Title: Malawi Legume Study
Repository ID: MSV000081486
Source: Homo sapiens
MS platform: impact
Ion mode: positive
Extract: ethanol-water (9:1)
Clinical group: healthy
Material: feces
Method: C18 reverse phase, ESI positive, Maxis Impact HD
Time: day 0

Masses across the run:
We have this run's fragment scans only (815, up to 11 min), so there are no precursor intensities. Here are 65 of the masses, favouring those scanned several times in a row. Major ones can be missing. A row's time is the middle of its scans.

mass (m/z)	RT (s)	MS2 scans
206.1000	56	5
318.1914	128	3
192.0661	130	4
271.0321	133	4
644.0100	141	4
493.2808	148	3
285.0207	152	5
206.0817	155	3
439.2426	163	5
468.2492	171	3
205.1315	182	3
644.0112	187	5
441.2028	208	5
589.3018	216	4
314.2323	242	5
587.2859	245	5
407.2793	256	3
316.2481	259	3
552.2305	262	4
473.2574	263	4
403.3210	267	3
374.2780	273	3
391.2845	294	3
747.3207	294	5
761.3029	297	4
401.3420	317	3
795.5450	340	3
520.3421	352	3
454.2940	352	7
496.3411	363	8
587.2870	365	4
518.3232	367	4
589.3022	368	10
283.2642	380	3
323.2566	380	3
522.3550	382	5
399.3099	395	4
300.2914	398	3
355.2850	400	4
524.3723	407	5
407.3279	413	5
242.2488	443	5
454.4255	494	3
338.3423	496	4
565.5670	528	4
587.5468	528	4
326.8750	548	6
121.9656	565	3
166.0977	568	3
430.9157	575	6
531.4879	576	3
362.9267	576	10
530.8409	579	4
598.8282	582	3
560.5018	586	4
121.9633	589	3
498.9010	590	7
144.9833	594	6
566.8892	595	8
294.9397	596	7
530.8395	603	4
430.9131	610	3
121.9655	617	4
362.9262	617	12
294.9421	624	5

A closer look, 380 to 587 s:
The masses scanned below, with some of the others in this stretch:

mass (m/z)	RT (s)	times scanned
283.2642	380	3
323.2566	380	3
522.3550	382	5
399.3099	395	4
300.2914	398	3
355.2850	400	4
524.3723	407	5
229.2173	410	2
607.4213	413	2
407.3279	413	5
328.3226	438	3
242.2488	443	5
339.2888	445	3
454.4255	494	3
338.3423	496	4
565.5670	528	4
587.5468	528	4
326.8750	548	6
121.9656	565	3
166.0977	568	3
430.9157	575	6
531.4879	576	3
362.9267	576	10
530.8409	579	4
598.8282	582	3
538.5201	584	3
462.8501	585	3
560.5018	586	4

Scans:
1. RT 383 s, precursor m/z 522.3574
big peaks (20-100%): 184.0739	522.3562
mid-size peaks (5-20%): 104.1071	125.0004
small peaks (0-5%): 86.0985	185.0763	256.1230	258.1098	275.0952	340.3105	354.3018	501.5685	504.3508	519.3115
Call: Fragments are those of a lysophosphatidylcholine. Mass fits LPC 18:1, C26H52NO7P, as [M+H]+.
Peak formulas, by exact mass: 104.1071: C5H14NO+ | 125.0004: C2H6O4P+ | 184.0739: C5H15NO4P+ | 258.1098: C8H21NO6P+ | 522.3562: C26H53NO7P+ precursor

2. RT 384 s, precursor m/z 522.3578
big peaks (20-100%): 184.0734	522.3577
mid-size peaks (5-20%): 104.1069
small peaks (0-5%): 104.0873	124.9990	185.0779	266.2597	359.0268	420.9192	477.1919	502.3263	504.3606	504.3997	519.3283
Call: Level 3: LPC 18:1 | C26H52NO7P | [M+H]+.
Peak formulas, by exact mass: 104.1069: C5H14NO+ | 124.9990: C2H6O4P+ | 184.0734: C5H15NO4P+ | 522.3577: C26H53NO7P+ precursor

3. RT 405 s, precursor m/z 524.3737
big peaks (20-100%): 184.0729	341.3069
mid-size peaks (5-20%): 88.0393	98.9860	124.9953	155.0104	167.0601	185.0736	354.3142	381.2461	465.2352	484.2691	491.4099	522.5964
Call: Ion formula C26H55NO7P+; adduct and structure open. (p = 0.98).
Peak formulas, by exact mass: 88.0393: C3H6NO2+ | 155.0104: C3H8O5P+ | 184.0729: C5H15NO4P+ | 341.3069: C21H41O3+ | 354.3142: C25H40N+

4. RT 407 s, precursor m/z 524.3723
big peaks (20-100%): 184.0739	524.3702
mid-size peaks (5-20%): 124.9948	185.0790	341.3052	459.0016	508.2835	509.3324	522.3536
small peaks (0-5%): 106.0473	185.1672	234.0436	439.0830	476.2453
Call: Ion formula C26H55NO7P+; adduct and structure open. (p = 0.99). Likely class: Glycerophospholipids.
Peak formulas, by exact mass: 184.0739: C5H15NO4P+ | 341.3052: C21H41O3+ | 524.3702: C26H55NO7P+ precursor

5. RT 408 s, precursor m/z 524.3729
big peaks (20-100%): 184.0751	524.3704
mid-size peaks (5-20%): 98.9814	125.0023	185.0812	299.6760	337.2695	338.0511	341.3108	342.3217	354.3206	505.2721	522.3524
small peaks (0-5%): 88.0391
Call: Ion formula C26H55NO7P+; adduct and structure open. (p = 0.98). Likely class: Glycerophospholipids.
Peak formulas, by exact mass: 88.0391: C3H6NO2+ | 184.0751: C12H10NO+ | 524.3704: C26H55NO7P+ precursor

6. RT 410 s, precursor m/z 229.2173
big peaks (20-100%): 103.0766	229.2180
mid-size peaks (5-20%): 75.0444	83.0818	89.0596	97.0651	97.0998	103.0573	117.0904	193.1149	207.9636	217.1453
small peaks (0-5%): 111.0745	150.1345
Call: Ion C14H29O2+, likely [M+H]+ of C14H28O2; structure open. (p = 0.92).
Peak formulas, by exact mass: 75.0444: C3H7O2+ | 97.0651: C6H9O+ | 103.0766: C5H11O2+ | 117.0904: C6H13O2+ | 229.2180: C14H29O2+ precursor
Possible structures for C14H28O2 [M+H]+ (probability): Methyl tridecanoate, CCCCCCCCCCCCC(=O)OC 0.29 | Ethyl dodecanoate, CCCCCCCCCCCC(=O)OCC 0.09 | Dodecyl acetate, CCCCCCCCCCCCOC(C)=O 0.07 | something else 0.55

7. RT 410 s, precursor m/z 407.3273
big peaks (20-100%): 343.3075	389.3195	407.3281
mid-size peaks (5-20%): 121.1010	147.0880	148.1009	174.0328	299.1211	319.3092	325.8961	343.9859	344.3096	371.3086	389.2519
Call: Ion formula probably C24H43N2O3+. (p = 0.53).
Peak formulas, by exact mass: 121.1010: C9H13+ | 319.3092: C21H39N2+ | 371.3086: C24H39N2O+ | 389.3195: C24H41N2O2+ | 407.3281: C24H43N2O3+ precursor

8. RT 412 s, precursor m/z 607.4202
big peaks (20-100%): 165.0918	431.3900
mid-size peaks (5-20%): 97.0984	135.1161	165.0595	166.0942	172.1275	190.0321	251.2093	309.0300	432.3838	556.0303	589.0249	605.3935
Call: Ion formula C35H59O8+; adduct and structure open. (p = 0.95).
Peak formulas, by exact mass: 135.1161: C10H15+ | 165.0918: C10H13O2+ | 431.3900: C29H51O2+

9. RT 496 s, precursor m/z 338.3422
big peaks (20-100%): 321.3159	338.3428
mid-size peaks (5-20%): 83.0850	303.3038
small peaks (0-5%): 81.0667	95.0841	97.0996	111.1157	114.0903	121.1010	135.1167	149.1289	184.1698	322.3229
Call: Ion C22H44NO+, likely [M+H]+ of C22H43NO; structure open. (p = 0.96). Likely class: Fatty Acyls.
Peak formulas, by exact mass: 83.0850: C6H11+ | 111.1157: C8H15+ | 114.0903: C6H12NO+ | 121.1010: C9H13+ | 135.1167: C10H15+ | 184.1698: C11H22NO+ | 303.3038: C22H39+ | 321.3159: C22H41O+ | 338.3428: C22H44NO+ precursor

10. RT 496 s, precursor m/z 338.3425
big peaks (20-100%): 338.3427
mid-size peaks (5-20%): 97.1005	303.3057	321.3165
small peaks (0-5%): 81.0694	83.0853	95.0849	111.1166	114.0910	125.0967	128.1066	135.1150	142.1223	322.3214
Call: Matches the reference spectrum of FA 22:1 amide: C22H43NO, ion [M+H]+. Class: fatty acid amide.
Peak formulas, by exact mass: 81.0694: C6H9+ | 83.0853: C6H11+ | 95.0849: C7H11+ | 97.1005: C7H13+ | 111.1166: C8H15+ | 114.0910: C6H12NO+ | 125.0967: C8H13O+ | 128.1066: C7H14NO+ | 142.1223: C8H16NO+ | 303.3057: C22H39+ | 321.3165: C22H41O+ | 338.3427: C22H44NO+ precursor

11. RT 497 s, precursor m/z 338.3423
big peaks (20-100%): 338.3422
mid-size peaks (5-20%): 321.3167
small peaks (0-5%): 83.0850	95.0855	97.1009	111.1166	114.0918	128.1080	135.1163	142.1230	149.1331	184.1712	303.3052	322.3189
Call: C22H43NO, seen as [M+H]+: FA 22:1 amide.
Peak formulas, by exact mass: 83.0850: C6H11+ | 95.0855: C7H11+ | 97.1009: C7H13+ | 111.1166: C8H15+ | 114.0918: C6H12NO+ | 128.1080: C7H14NO+ | 135.1163: C10H15+ | 142.1230: C8H16NO+ | 149.1331: C11H17+ | 303.3052: C22H39+ | 321.3167: C22H41O+ | 338.3422: C22H44NO+ precursor

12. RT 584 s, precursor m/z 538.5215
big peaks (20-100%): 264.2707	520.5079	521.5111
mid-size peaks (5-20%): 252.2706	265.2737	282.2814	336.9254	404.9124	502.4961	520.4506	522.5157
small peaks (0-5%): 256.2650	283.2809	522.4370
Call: [M+H]+ of Cer 18:1;O2/16:0, C34H67NO3 (rule-based lipid annotation). Double-bond positions are not determined.
Peak formulas, by exact mass: 252.2706: C17H34N+ | 256.2650: C16H34NO+ | 264.2707: C18H34N+ | 282.2814: C18H36NO+ | 502.4961: C34H64NO+ | 520.5079: C34H66NO2+

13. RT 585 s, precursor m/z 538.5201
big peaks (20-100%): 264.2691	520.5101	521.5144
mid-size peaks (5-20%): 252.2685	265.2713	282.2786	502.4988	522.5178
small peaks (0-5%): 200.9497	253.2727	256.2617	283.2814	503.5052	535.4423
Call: Cer 18:1;O2/16:0, C34H67NO3, [M+H]+; ceramide by its class-specific fragments.
Peak formulas, by exact mass: 252.2685: C17H34N+ | 264.2691: C18H34N+ | 282.2786: C18H36NO+ | 502.4988: C34H64NO+ | 520.5101: C34H66NO2+

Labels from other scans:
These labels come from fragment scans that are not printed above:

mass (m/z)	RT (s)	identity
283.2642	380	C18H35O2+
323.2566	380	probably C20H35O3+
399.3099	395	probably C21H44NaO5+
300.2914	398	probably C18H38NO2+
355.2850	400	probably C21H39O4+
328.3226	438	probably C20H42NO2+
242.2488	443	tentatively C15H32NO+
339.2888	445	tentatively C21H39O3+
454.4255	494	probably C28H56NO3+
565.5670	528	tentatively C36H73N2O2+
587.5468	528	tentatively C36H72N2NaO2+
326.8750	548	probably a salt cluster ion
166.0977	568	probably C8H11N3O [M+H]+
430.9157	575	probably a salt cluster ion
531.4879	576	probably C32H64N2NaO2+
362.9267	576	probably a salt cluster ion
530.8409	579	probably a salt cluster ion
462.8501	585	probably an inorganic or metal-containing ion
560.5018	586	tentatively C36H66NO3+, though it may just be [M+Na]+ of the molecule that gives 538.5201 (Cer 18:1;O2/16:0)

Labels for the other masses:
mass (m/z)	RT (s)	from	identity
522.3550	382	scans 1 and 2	LPC 18:1, C26H52NO7P [M+H]+
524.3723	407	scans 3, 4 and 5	C26H55NO7P+
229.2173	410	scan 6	probably C14H28O2 [M+H]+
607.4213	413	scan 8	C35H59O8+
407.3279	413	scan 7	tentatively C24H43N2O3+
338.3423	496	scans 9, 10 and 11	putatively FA 22:1 amide, C22H43NO [M+H]+, usually a lab contaminant
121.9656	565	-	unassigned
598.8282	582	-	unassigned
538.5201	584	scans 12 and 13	Cer 18:1;O2/16:0, C34H67NO3 [M+H]+